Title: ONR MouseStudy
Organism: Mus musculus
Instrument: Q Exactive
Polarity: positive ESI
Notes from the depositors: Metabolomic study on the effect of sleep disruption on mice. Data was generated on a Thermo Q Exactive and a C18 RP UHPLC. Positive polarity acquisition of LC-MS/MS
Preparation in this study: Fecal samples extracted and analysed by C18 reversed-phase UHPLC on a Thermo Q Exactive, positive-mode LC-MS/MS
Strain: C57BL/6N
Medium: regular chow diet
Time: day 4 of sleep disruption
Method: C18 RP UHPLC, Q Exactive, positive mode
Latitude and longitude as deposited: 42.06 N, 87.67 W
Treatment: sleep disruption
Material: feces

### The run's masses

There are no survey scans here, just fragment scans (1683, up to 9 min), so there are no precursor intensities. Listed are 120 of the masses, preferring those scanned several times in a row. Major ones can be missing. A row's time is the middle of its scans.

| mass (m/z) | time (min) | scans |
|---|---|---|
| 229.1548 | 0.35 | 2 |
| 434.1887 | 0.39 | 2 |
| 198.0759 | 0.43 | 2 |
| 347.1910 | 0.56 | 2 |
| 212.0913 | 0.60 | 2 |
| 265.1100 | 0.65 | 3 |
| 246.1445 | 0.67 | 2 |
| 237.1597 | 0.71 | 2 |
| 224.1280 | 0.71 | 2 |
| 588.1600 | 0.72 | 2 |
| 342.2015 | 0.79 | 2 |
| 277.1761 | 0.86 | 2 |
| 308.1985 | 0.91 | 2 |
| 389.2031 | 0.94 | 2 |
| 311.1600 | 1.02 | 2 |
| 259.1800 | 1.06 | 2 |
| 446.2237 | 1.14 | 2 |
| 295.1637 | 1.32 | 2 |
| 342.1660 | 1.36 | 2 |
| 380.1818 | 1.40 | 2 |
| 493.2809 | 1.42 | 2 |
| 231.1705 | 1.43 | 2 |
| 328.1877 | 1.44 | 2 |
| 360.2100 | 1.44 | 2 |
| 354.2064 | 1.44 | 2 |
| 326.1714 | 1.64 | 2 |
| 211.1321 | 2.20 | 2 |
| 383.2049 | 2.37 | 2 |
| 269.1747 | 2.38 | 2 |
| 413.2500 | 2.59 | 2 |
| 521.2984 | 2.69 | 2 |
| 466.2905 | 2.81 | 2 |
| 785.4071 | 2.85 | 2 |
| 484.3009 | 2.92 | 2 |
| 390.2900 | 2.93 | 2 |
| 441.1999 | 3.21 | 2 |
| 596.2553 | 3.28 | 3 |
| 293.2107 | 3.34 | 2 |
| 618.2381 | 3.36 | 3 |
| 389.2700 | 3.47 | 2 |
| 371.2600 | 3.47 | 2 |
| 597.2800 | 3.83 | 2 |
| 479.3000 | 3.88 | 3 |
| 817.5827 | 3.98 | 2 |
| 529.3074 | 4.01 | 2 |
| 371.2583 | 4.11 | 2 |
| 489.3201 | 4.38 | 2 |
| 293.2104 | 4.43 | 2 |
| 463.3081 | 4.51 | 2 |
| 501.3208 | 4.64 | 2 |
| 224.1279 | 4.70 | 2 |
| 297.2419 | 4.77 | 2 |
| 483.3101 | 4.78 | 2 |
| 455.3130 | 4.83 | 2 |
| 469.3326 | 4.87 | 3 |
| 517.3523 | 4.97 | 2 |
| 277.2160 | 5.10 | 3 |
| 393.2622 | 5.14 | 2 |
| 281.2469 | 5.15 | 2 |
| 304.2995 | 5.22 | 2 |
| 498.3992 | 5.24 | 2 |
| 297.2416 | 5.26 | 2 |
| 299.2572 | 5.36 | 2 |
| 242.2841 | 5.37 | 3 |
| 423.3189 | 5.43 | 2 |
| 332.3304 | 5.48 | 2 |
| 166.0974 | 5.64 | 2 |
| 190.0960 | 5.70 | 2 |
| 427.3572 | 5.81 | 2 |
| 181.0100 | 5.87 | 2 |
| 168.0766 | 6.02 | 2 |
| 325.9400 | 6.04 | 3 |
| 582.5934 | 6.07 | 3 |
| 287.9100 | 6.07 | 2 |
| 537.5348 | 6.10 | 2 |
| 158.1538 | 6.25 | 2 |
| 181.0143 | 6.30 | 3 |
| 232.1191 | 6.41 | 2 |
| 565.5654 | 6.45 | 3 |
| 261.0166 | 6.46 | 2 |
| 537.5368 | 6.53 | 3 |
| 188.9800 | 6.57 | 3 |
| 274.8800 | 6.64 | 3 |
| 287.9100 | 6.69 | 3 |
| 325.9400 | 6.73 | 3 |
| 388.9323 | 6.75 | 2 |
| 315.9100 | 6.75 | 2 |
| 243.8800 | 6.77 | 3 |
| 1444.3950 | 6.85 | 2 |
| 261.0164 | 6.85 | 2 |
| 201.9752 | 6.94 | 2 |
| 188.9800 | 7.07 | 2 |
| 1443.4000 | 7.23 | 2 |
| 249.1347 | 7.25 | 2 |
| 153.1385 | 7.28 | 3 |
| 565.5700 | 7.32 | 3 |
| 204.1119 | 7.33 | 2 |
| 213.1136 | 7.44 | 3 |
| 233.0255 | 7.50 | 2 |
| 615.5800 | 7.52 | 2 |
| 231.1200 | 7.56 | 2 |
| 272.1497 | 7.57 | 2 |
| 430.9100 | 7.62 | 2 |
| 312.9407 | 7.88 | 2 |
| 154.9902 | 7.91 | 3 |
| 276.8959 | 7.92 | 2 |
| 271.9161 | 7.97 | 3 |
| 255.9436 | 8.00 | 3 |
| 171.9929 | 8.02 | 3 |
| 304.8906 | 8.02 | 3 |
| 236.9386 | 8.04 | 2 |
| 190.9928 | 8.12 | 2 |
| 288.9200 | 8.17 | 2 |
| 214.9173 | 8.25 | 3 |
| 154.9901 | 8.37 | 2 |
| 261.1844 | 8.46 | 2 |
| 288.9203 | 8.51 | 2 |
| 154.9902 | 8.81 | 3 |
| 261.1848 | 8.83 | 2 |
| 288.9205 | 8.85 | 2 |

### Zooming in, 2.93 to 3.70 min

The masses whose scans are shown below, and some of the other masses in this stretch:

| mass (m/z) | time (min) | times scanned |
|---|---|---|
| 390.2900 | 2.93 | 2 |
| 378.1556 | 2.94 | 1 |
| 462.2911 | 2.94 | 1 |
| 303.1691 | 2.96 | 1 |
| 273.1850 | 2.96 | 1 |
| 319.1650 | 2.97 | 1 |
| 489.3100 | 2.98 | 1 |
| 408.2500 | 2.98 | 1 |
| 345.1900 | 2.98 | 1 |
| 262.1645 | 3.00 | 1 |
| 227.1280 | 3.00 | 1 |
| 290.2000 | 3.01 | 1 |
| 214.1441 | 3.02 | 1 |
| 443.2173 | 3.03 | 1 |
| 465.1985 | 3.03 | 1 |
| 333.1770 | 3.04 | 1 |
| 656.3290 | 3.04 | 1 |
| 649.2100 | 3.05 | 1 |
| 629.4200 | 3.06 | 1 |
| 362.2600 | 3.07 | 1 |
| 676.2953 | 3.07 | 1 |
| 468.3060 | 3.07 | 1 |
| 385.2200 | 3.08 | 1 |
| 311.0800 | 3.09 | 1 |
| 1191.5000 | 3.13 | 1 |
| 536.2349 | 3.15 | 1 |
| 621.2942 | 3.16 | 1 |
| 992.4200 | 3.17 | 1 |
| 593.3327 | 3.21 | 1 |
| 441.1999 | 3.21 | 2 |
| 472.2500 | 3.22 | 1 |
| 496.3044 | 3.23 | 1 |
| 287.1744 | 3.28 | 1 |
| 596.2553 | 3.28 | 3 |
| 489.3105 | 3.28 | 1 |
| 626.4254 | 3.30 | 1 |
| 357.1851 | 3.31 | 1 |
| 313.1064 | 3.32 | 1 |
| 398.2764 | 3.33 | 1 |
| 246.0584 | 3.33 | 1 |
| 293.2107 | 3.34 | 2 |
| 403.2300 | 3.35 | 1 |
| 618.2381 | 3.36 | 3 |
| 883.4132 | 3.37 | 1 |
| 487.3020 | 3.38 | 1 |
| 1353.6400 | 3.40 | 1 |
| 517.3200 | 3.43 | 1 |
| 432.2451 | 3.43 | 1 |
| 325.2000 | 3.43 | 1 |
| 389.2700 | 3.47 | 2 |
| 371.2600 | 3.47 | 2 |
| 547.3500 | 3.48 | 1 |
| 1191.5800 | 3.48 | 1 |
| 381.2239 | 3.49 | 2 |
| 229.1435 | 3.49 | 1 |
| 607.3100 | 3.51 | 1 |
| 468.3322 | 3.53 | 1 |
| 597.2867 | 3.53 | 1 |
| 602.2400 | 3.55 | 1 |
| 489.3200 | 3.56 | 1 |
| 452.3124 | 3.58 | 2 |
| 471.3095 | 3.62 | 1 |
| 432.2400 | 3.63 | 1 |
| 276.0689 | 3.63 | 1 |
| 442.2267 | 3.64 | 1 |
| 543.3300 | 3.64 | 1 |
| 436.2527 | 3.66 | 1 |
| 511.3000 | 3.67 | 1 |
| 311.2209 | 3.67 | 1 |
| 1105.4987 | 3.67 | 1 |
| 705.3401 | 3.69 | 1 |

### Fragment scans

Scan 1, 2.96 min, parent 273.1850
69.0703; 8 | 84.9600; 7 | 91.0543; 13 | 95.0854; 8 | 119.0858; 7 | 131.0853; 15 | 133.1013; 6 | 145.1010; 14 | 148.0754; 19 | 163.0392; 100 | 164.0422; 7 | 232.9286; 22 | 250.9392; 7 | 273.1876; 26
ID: Ion formula C18H25O2+; adduct and structure open. This scan alone may not settle the call. Much of the strong signal is not assigned to this ion.

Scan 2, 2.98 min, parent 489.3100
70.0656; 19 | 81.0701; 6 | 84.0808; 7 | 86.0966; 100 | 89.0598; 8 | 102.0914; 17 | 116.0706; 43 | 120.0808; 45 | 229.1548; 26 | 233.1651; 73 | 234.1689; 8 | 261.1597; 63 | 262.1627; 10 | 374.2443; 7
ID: Ion C26H41N4O5+, likely [M+H]+ of C26H40N4O5; structure open. Likely class: Polypeptides.
Ranked candidates for C26H40N4O5 [M+H]+:
- CCC(C)C(N)C(=O)NC(Cc1ccccc1)C(=O)NC(C(=O)N1CCCC1C(=O)O)C(C)CC (in silico) (0.09)
- CCC(C)C(N)C(=O)NC(Cc1ccccc1)C(=O)NC(CC(C)C)C(=O)N1CCCC1C(=O)O (in silico) (0.03)
- CCC(C)C(NC(=O)C(Cc1ccccc1)NC(=O)C(N)CC(C)C)C(=O)N1CCCC1C(=O)O (in silico) (0.03)
- not listed (0.85)
Assigned peaks:
- 374.2443 C21H32N3O3+
- 261.1597 C15H21N2O2+
- 233.1651 C14H21N2O+
- 229.1548 C11H21N2O3+
- 120.0808 C8H10N+
- 116.0706 C5H10NO2+
- 102.0914 C5H12NO+
- 86.0966 C5H12N+
- 84.0808 C5H10N+
- 81.0701 C6H9+
- 70.0656 C4H8N+

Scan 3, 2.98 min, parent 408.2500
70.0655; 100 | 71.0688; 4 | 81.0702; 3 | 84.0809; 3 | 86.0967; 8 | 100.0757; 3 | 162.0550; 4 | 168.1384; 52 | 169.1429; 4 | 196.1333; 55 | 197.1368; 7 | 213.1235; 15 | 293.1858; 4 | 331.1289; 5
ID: Ion C21H34N3O5+, likely [M+H]+ of C21H33N3O5; structure open.
Ranked candidates for C21H33N3O5 [M+H]+:
- CC(C)CCC(=O)N1CCCC1C(=O)N1CCCC1C(=O)N1CCCC1C(=O)O (in silico) (0.20)
- not listed (0.80)
Assigned peaks:
- 213.1235 C10H17N2O3+
- 196.1333 C11H18NO2+
- 168.1384 C10H18NO+
- 86.0967 C5H12N+
- 70.0655 C4H8N+

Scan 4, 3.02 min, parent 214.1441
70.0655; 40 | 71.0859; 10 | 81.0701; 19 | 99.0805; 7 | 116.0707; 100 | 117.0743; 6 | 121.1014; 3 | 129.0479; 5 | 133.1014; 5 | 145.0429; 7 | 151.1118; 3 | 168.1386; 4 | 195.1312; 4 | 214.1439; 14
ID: Ion C11H20NO3+, likely [M+H]+ of C11H19NO3; structure open.
Ranked candidates for C11H19NO3 [M+H]+:
- 1-(4-methylpentanoyl)pyrrolidine-2-carboxylic acid, CC(C)CCC(=O)N1CCCC1C(=O)O (in silico) (0.11)
- 1-hexanoylpyrrolidine-2-carboxylic acid, CCCCCC(=O)N1CCCC1C(=O)O (0.08)
- not listed (0.81)
Assigned peaks:
- 214.1439 precursor
- 133.1014 C10H13+
- 116.0707 C5H10NO2+ (loss of C6H10O)
- 99.0805 C6H11O+
- 81.0701 C6H9+
- 71.0859 C5H11+
- 70.0655 C4H8N+

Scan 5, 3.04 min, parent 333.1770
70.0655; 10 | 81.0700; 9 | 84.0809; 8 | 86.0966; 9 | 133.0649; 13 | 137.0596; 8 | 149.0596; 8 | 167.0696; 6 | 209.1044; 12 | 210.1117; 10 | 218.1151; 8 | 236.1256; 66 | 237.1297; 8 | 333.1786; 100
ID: Ion C16H26N2NaO4+, likely [M+Na]+ of C16H26N2O4; structure open. This scan alone may not settle the call.
Assigned peaks:
- 333.1786 precursor
- 236.1256 C11H19NNaO3+ (loss of C5H7NO)
- 218.1151 C11H17NNaO2+
- 210.1117 C11H16NO3+
- 209.1044 C11H15NO3+•
- 167.0696 C9H11O3+
- 149.0596 C9H9O2+
- 137.0596 C8H9O2+
- 133.0649 C9H9O+
- 86.0966 C5H12N+
- 84.0809 C5H10N+
- 81.0700 C6H9+
- 70.0655 C4H8N+

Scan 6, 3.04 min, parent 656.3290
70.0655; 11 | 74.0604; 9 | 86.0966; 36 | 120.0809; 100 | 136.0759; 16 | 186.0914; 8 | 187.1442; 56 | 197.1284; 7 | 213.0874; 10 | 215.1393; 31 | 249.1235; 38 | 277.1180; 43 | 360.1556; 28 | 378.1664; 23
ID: Ion C33H46N5O9+, likely [M+H]+ of C33H45N5O9; structure open. Likely class: Carboxylic acids and derivatives.
Ranked candidates for C33H45N5O9 [M+H]+:
- CCC(C)C(NC(=O)C(NC(=O)C(CCC(=O)O)NC(=O)C(N)Cc1ccccc1)C(C)O)C(=O)NC(Cc1ccccc1)C(=O)O (in silico) (0.07)
- CC(C)CC(NC(=O)C(NC(=O)C(CCC(=O)O)NC(=O)C(N)Cc1ccccc1)C(C)O)C(=O)NC(Cc1ccccc1)C(=O)O (in silico) (0.06)
- not listed (0.87)
Assigned peaks:
- 378.1664 C18H24N3O6+
- 360.1556 C18H22N3O5+
- 277.1180 C14H17N2O4+
- 249.1235 C13H17N2O3+
- 215.1393 C10H19N2O3+
- 213.0874 C9H13N2O4+
- 197.1284 C10H17N2O2+
- 187.1442 C9H19N2O2+
- 186.0914 C12H12NO+
- 136.0759 C8H10NO+
- 120.0809 C8H10N+
- 86.0966 C5H12N+
- 74.0604 C3H8NO+
- 70.0655 C4H8N+

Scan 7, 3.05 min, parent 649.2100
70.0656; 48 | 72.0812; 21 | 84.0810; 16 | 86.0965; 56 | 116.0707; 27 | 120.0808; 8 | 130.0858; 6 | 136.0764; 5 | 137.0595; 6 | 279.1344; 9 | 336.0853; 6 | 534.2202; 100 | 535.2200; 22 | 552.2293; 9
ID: Small ions: 136.0764 C8H10NO+, 120.0808 C8H10N+, 116.0707 C5H10NO2+, 86.0965 C5H12N+, 84.0810 C5H10N+, 72.0812 C4H10N+, 70.0656 C4H8N+. Commonly read as 86.0965 (leucine or isoleucine immonium), 84.0810 (lysine or pipecolate immonium), 70.0656 (proline immonium), though other structures fit. Formula: undetermined. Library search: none.

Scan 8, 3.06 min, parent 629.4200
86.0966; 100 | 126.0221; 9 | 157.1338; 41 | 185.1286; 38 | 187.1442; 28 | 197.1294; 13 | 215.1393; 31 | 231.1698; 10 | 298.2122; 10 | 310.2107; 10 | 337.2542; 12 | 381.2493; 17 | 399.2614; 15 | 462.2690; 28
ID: Ion C30H57N6O8+, likely [M+H]+ of C30H56N6O8; structure open.
Assigned peaks:
- 462.2690 C20H38N4O8+•
- 399.2614 C19H35N4O5+
- 298.2122 C15H28N3O3+
- 231.1698 C11H23N2O3+
- 215.1393 C10H19N2O3+
- 197.1294 C10H17N2O2+
- 187.1442 C9H19N2O2+
- 185.1286 C9H17N2O2+
- 157.1338 C8H17N2O+
- 86.0966 C5H12N+

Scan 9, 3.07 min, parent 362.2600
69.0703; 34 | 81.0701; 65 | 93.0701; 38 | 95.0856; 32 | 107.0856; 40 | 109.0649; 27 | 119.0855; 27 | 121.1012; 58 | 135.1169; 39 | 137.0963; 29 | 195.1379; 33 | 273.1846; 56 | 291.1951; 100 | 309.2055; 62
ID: Small ions: 135.1169 C10H15+, 121.1012 C9H13+, 119.0855 C9H11+, 107.0856 C8H11+, 95.0856 C7H11+, 93.0701 C7H9+, 81.0701 C6H9+, 69.0703 C5H9+. Formula: undetermined. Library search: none.

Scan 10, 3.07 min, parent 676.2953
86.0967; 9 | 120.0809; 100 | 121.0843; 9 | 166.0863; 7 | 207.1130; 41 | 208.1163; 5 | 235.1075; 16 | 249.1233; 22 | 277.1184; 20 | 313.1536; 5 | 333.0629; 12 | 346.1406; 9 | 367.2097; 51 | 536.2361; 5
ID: Ion C35H42N5O9+, likely [M+H]+ of C35H41N5O9; structure open. Likely class: Carboxylic acids and derivatives.
Ranked candidates for C35H41N5O9 [M+H]+:
- NC(Cc1ccccc1)C(=O)NC(CCC(=O)O)C(=O)NC(CO)C(=O)NC(Cc1ccccc1)C(=O)NC(Cc1ccccc1)C(=O)O (in silico) (0.19)
- NC(CO)C(=O)NC(Cc1ccccc1)C(=O)NC(CCC(=O)O)C(=O)NC(Cc1ccccc1)C(=O)NC(Cc1ccccc1)C(=O)O (in silico) (0.03)
- not listed (0.78)
Assigned peaks:
- 346.1406 C17H20N3O5+
- 333.0629 C17H9N4O4+
- 277.1184 C14H17N2O4+
- 249.1233 C13H17N2O3+
- 235.1075 C12H15N2O3+
- 207.1130 C11H15N2O2+
- 166.0863 C9H12NO2+
- 120.0809 C8H10N+
- 86.0967 C5H12N+

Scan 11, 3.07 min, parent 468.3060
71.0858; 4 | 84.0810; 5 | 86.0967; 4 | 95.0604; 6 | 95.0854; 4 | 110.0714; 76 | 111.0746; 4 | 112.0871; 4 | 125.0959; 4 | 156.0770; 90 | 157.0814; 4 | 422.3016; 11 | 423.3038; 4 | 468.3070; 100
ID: Ion C24H42N3O6+, likely [M+H]+ of C24H41N3O6; structure open. Likely class: Carboxylic acids and derivatives.
Assigned peaks:
- 468.3070 precursor
- 422.3016 C23H40N3O4+ (loss of CH2O2)
- 156.0770 C6H10N3O2+
- 125.0959 C8H13O+
- 112.0871 C5H10N3+
- 110.0714 C5H8N3+
- 95.0854 C7H11+
- 95.0604 C5H7N2+
- 86.0967 C5H12N+
- 84.0810 C5H10N+
- 71.0858 C5H11+

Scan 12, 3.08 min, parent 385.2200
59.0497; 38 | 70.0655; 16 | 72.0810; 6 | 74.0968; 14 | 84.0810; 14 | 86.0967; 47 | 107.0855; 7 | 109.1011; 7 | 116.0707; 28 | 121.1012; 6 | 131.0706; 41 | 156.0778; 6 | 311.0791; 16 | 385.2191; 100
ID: Small ions: 131.0706 C6H11O3+, 121.1012 C9H13+, 116.0707 C5H10NO2+, 109.1011 C8H13+, 107.0855 C8H11+, 86.0967 C5H12N+, 84.0810 C5H10N+, 74.0968 C4H12N+, 72.0810 C4H10N+, 70.0655 C4H8N+, 59.0497 C3H7O+. Commonly read as 86.0967 (leucine or isoleucine immonium), 84.0810 (lysine or pipecolate immonium), 70.0655 (proline immonium), though other structures fit. Formula: undetermined. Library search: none.

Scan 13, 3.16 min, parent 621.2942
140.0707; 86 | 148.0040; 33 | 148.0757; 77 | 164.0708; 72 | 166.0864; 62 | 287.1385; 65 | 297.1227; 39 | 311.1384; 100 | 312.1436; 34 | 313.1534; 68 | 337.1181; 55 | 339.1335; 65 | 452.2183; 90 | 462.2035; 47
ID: Ion C33H41N4O8+, likely [M+H]+ of C33H40N4O8; structure open. Likely class: Tetrapyrroles and derivatives.
Assigned peaks:
- 462.2035 C26H28N3O5+
- 452.2183 C25H30N3O5+
- 339.1335 C19H19N2O4+
- 337.1181 C19H17N2O4+
- 313.1534 C18H21N2O3+
- 311.1384 C18H19N2O3+
- 297.1227 C17H17N2O3+
- 287.1385 C16H19N2O3+
- 166.0864 C9H12NO2+
- 164.0708 C9H10NO2+
- 148.0757 C9H10NO+
- 140.0707 C7H10NO2+

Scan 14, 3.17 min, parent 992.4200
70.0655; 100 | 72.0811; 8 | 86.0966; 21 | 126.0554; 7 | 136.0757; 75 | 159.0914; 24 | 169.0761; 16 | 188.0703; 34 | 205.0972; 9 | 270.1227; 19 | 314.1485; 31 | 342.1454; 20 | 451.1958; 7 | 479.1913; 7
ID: [M+H]+ of C50H57N9O13: Legumenin, CC(C)C1NC(=O)C2NC(=O)C(Cc3ccc(O)cc3)NC(=O)C3CCCN3C(=O)C3CC(Oc4ccc(cc4)CC(NC1=O)C(=O)NC(C(C)O)C(=O)NC(C(=O)O)Cc1cn2c2ccccc12)C(=O)N3, or an isomer much like it.
Ranked candidates for C50H57N9O13 [M+H]+:
- Legumenin, CC(C)C1NC(=O)C2NC(=O)C(Cc3ccc(O)cc3)NC(=O)C3CCCN3C(=O)C3CC(Oc4ccc(cc4)CC(NC1=O)C(=O)NC(C(C)O)C(=O)NC(C(=O)O)Cc1cn2c2ccccc12)C(=O)N3 (0.39)
- not listed (0.61)
Assigned peaks:
- 205.0972 C11H13N2O2+
- 188.0703 C11H10NO2+
- 169.0761 C11H9N2+
- 159.0914 C10H11N2+
- 136.0757 C8H10NO+
- 126.0554 C6H8NO2+
- 86.0966 C5H12N+
- 72.0811 C4H10N+
- 70.0655 C4H8N+

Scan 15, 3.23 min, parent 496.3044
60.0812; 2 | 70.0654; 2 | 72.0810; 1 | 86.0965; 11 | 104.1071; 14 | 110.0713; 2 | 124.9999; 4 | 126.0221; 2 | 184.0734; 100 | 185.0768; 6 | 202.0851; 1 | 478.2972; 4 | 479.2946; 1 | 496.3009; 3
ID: [M+H]+ of PC 15:0, C23H46NO8P.
Assigned peaks:
- 496.3009 precursor
- 184.0734 C5H15NO4P+
- 124.9999 C2H6O4P+
- 104.1071 C5H14NO+
- 86.0965 C5H12N+

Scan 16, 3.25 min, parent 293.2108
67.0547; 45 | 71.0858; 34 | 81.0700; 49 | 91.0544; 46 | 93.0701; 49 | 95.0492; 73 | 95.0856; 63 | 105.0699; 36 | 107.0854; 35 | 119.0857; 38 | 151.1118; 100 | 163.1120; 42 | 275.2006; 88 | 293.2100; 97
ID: Mass differences fit H2O to 275.2006. Small ions: 119.0857 C9H11+, 107.0854 C8H11+, 105.0699 C8H9+, 95.0856 C7H11+, 93.0701 C7H9+, 91.0544 C7H7+, 81.0700 C6H9+, 71.0858 C5H11+, 67.0547 C5H7+. Commonly read as 91.0544 (benzyl or tropylium), though other structures fit. Formula: undetermined. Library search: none.

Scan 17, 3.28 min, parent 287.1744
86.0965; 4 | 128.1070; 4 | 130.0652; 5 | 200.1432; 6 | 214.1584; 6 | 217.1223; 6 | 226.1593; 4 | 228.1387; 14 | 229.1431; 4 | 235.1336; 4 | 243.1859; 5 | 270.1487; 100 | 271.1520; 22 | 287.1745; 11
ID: Ion C17H23N2O2+, likely [M+H]+ of C17H22N2O2; structure open.
Assigned peaks:
- 287.1745 precursor
- 270.1487 C17H20NO2+ (loss of NH3)
- 243.1859 C16H23N2+ (loss of CO2)
- 228.1387 C15H18NO+ (loss of C2H5NO)
- 226.1593 C16H20N+ (loss of CH3NO2)
- 217.1223 C14H17O2+ (loss of C3H6N2)
- 214.1584 C15H20N+ (loss of C2H3NO2)
- 200.1432 C14H18N+ (loss of C3H5NO2)
- 130.0652 C9H8N+
- 128.1070 C7H14NO+
- 86.0965 C5H12N+

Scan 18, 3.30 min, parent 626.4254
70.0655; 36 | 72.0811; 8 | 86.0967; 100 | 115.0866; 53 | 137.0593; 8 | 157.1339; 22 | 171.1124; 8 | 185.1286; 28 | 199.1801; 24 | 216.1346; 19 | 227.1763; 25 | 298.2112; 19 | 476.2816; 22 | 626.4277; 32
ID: Ion C30H56N7O7+, likely [M+H]+ of C30H55N7O7; structure open. Likely class: Carboxylic acids and derivatives.
Assigned peaks:
- 626.4277 precursor
- 476.2816 C19H38N7O7+
- 227.1763 C12H23N2O2+
- 216.1346 C9H18N3O3+
- 199.1801 C11H23N2O+
- 185.1286 C9H17N2O2+
- 171.1124 C8H15N2O2+
- 157.1339 C8H17N2O+
- 137.0593 C8H9O2+
- 115.0866 C5H11N2O+
- 86.0967 C5H12N+
- 72.0811 C4H10N+
- 70.0655 C4H8N+

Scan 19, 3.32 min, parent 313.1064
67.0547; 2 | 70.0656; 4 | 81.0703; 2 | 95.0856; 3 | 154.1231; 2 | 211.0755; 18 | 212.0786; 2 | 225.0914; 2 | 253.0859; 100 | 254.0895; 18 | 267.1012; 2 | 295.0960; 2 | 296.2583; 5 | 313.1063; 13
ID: Tentative composition C18H17O5+.
Ranked candidates for C18H16O5 [M+H]+:
- Combretastatin D-1, O=C1CCc2ccc(O)c(c2)Oc2ccc(cc2)C2OC2CO1 (0.26)
- O=C1CCc2ccc(O)c(c2)Oc2cccc(c2)C2OC2CO1 (0.04)
- not listed (0.70)
Assigned peaks:
- 313.1063 precursor
- 253.0859 C16H13O3+ (loss of C2H4O2)
- 211.0755 C14H11O2+

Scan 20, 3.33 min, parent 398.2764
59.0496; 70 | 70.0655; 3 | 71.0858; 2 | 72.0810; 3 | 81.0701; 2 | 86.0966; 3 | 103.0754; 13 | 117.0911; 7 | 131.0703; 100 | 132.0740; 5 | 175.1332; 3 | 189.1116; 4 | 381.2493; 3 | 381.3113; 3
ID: Ion C18H40NO8+, likely [M+NH4]+ of C18H36O8; structure open. Likely class: Organooxygen compounds.
Ranked candidates for C18H36O8 [M+NH4]+:
- CC(O)COC(C)COC(C)COC(C)COC(C)COC(C)C(=O)O (in silico) (0.20)
- CC(O)COC(C)COC(C)COC(C)C(=O)OC(C)COC(C)CO (0.03)
- not listed (0.77)
Assigned peaks:
- 131.0703 C6H11O3+
- 117.0911 C6H13O2+
- 103.0754 C5H11O2+
- 59.0496 C3H7O+

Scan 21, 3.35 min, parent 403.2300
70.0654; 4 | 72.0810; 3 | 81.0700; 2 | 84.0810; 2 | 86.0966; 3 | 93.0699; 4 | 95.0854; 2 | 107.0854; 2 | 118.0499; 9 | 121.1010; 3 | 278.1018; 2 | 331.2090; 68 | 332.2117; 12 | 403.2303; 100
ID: Appears at about the same time as scan 20, and together they fit one molecule, C18H36O8, as [M+NH4]+ there and [M+Na]+ here. That would make the ion C18H36NaO8+.
Assigned peaks:
- 403.2303 precursor
- 331.2090 C15H32NaO6+ (loss of C3H4O2)
- 121.1010 C9H13+
- 93.0699 C7H9+

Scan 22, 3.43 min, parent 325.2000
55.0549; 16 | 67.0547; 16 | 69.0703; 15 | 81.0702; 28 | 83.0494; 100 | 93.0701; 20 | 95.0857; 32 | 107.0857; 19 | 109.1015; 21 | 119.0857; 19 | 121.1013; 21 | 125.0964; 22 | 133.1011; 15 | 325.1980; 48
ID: Ion formula C18H29O5+; adduct and structure open.
Assigned peaks:
- 325.1980 precursor
- 133.1011 C10H13+
- 125.0964 C8H13O+
- 121.1013 C9H13+
- 119.0857 C9H11+
- 109.1015 C8H13+
- 107.0857 C8H11+
- 95.0857 C7H11+
- 93.0701 C7H9+
- 83.0494 C5H7O+
- 81.0702 C6H9+
- 69.0703 C5H9+
- 67.0547 C5H7+
- 55.0549 C4H7+

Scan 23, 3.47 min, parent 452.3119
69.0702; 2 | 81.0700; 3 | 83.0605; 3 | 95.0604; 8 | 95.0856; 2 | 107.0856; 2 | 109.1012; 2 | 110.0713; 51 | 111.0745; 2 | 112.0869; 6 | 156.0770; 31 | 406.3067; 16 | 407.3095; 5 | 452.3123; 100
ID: Ion C24H42N3O5+, likely [M+H]+ of C24H41N3O5; structure open.
Ranked candidates for C24H41N3O5 [M+H]+:
- O=C(O)CCCCCCCCCCCCCCCCC(=O)NC(Cc1cnc[nH]1)C(=O)O (in silico) (0.09)
- O=C(CCCCCCCC1OC1CCCCCCCCO)NC(Cc1cnc[nH]1)C(=O)O (in silico) (0.05)
- not listed (0.86)
Assigned peaks:
- 452.3123 precursor
- 406.3067 C23H40N3O3+ (loss of CH2O2)
- 156.0770 C6H10N3O2+
- 112.0869 C5H10N3+
- 110.0713 C5H8N3+
- 109.1012 C8H13+
- 107.0856 C8H11+
- 95.0856 C7H11+
- 95.0604 C5H7N2+
- 83.0605 C4H7N2+
- 81.0700 C6H9+
- 69.0702 C5H9+

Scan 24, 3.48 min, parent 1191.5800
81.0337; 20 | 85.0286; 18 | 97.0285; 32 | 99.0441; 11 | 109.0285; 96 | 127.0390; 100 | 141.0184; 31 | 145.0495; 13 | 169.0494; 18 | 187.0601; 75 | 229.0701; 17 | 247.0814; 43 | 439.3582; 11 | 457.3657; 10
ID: Ion formula C57H91O26+; adduct and structure open. Likely class: Organooxygen compounds.
Assigned peaks:
- 457.3657 C30H49O3+
- 439.3582 C30H47O2+
- 247.0814 C10H15O7+
- 229.0701 C10H13O6+
- 187.0601 C8H11O5+
- 169.0494 C8H9O4+
- 145.0495 C6H9O4+
- 141.0184 C6H5O4+
- 127.0390 C6H7O3+
- 109.0285 C6H5O2+
- 99.0441 C5H7O2+
- 97.0285 C5H5O2+
- 85.0286 C4H5O2+
- 81.0337 C5H5O+

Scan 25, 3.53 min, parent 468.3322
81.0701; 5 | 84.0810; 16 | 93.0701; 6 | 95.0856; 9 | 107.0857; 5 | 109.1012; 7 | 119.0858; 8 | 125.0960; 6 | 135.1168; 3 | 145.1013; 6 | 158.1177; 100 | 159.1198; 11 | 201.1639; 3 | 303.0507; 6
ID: Tentative composition C26H46NO6+. This spectrum alone may not be enough to confirm it.
Assigned peaks:
- 158.1177 C8H16NO2+
- 145.1013 C11H13+
- 125.0960 C8H13O+
- 119.0858 C9H11+
- 109.1012 C8H13+
- 107.0857 C8H11+
- 95.0856 C7H11+
- 93.0701 C7H9+
- 84.0810 C5H10N+
- 81.0701 C6H9+

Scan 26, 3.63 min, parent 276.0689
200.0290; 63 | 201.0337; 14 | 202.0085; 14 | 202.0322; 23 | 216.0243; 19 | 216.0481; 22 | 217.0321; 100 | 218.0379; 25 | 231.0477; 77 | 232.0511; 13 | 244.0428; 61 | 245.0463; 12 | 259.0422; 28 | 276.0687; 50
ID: Ion formula C14H14NO3S+; adduct and structure open.
Assigned peaks:
- 276.0687 precursor
- 259.0422 C14H11O3S+ (loss of NH3)
- 244.0428 C13H10NO2S+ (loss of CH4O)
- 231.0477 C13H11O2S+ (loss of CH3NO)
- 217.0321 C12H9O2S+ (loss of C2H5NO)
- 216.0481 C12H10NOS+ (loss of C2H4O2)
- 216.0243 C12H8O2S+•
- 202.0322 C11H8NOS+ (loss of C3H6O2)
- 202.0085 C11H6O2S+•
- 200.0290 C12H8OS+•

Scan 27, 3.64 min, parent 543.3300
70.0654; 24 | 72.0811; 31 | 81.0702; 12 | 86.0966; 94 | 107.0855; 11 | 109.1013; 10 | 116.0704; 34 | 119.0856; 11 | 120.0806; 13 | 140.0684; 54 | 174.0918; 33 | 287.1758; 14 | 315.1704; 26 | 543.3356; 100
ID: Small ions: 120.0806 C8H10N+, 119.0856 C9H11+, 116.0704 C5H10NO2+, 109.1013 C8H13+, 107.0855 C8H11+, 86.0966 C5H12N+, 81.0702 C6H9+, 72.0811 C4H10N+, 70.0654 C4H8N+. Commonly read as 86.0966 (leucine or isoleucine immonium), 70.0654 (proline immonium), though other structures fit. Formula: undetermined. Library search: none.

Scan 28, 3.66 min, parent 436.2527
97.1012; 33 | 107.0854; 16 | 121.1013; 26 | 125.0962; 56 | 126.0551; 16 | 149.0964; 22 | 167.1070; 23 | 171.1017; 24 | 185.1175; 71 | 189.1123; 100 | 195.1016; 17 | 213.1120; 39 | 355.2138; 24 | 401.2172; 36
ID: Ion C20H38NO9+, likely [M+NH4]+ of C20H34O9; structure open.
Assigned peaks:
- 401.2172 C20H33O8+ (loss of H2O + NH3)
- 355.2138 C19H31O6+
- 213.1120 C11H17O4+
- 195.1016 C11H15O3+
- 189.1123 C9H17O4+
- 185.1175 C10H17O3+
- 171.1017 C9H15O3+
- 167.1070 C10H15O2+
- 149.0964 C10H13O+
- 125.0962 C8H13O+
- 121.1013 C9H13+
- 107.0854 C8H11+
- 97.1012 C7H13+

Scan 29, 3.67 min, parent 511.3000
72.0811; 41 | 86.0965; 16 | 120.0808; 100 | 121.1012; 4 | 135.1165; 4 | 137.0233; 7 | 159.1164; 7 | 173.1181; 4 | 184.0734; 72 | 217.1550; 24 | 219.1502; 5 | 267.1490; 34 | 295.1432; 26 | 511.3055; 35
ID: Small ions: 159.1164 C12H15+, 120.0808 C8H10N+, 86.0965 C5H12N+, 72.0811 C4H10N+. Commonly read as 120.0808 (phenylalanine immonium), though other structures fit. Ranked ion formulas (unconfirmed): C26H43N2O8+ 0.09. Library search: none.

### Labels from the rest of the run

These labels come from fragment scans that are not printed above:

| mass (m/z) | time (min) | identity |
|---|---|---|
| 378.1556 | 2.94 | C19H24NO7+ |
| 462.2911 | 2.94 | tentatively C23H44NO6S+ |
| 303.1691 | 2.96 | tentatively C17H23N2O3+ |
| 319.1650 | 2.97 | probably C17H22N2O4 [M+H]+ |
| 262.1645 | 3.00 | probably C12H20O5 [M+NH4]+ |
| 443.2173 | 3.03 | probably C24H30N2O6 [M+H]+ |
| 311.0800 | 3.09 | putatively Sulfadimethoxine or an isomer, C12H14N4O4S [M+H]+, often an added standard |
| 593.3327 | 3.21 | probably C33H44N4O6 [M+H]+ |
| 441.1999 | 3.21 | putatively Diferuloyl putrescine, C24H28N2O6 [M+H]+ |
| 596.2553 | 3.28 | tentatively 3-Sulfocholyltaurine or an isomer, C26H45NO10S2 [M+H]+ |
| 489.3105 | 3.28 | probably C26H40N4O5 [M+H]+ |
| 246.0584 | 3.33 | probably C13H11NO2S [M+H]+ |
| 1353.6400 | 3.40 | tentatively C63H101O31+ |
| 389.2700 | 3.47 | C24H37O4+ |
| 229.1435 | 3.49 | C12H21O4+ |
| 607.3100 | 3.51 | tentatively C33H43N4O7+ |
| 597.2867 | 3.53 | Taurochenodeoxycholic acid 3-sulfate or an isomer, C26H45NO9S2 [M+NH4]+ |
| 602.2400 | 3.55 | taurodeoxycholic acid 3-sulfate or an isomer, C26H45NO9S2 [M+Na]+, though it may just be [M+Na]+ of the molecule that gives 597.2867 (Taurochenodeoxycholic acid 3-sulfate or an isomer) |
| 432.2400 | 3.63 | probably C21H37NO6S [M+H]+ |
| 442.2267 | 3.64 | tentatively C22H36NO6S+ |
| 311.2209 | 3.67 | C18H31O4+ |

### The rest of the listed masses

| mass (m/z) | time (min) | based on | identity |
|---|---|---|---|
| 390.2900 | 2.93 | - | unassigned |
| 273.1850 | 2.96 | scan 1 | probably C18H25O2+ (the spectrum may be mixed) |
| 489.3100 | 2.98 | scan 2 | probably C26H40N4O5 [M+H]+ |
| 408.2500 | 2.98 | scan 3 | probably C21H33N3O5 [M+H]+ |
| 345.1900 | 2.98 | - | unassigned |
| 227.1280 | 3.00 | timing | probably [M+H-H2O]+ of the molecule that gives 262.1645 (C12H20O5) |
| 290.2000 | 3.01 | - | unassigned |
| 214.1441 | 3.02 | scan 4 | probably C11H19NO3 [M+H]+ |
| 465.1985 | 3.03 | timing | probably [M+Na]+ of the molecule that gives 443.2173 (C24H30N2O6) |
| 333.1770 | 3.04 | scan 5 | probably C16H26N2O4 [M+Na]+ |
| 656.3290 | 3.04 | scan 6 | probably C33H45N5O9 [M+H]+ |
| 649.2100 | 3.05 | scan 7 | unassigned |
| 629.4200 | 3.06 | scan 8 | probably C30H56N6O8 [M+H]+ |
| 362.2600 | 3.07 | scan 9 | unassigned |
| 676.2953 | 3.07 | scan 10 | probably C35H41N5O9 [M+H]+ |
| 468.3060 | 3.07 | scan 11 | probably C24H41N3O6 [M+H]+ |
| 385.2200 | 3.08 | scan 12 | unassigned |
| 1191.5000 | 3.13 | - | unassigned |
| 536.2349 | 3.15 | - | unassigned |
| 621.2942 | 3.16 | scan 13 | probably C33H40N4O8 [M+H]+ |
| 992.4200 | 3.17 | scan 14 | Legumenin or an isomer, C50H57N9O13 [M+H]+ |
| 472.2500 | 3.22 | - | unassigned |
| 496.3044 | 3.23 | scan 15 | PC 15:0, C23H46NO8P [M+H]+ |
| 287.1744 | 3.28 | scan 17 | probably C17H22N2O2 [M+H]+ |
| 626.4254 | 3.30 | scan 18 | probably C30H55N7O7 [M+H]+ |
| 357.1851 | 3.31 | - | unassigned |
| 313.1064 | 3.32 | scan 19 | tentatively C18H17O5+ |
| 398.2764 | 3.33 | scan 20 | probably C18H36O8 [M+NH4]+ |
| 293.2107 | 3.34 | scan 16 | unassigned |
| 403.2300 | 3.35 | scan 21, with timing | probably [M+Na]+ of the molecule that gives 398.2764 (C18H36O8) |
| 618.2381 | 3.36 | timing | probably [M+Na]+ of the molecule that gives 596.2553 (tentatively 3-Sulfocholyltaurine or an isomer) |
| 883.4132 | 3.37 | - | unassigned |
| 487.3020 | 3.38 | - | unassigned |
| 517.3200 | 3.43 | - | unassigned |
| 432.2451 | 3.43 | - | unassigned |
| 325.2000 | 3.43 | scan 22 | C18H29O5+ |
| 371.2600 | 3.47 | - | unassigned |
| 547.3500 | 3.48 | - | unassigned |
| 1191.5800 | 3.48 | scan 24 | C57H91O26+ |
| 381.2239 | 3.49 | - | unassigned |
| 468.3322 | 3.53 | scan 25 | tentatively C26H46NO6+ |
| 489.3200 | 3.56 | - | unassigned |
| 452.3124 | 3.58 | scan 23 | probably C24H41N3O5 [M+H]+ |
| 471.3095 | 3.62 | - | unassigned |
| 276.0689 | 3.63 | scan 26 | C14H14NO3S+ |
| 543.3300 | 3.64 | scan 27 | unassigned |
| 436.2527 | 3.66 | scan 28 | probably C20H34O9 [M+NH4]+ |
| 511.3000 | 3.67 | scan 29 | unassigned |
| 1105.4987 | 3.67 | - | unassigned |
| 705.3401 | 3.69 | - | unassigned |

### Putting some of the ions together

- At 3.00 min, 2 masses probably come from one molecule, C12H20O5: 262.1645 [M+NH4]+ and 227.1280 [M+H-H2O]+.
- At 3.03 min, 2 masses probably come from one molecule, C24H30N2O6: 443.2173 [M+H]+ and 465.1985 [M+Na]+.
- At 3.28 min, 2 masses probably come from one molecule, tentatively 3-Sulfocholyltaurine or an isomer (C26H45NO10S2): 596.2553 [M+H]+ and 618.2381 [M+Na]+.
- At 3.33 min, 2 masses probably come from one molecule, C18H36O8: 398.2764 [M+NH4]+ and 403.2300 [M+Na]+.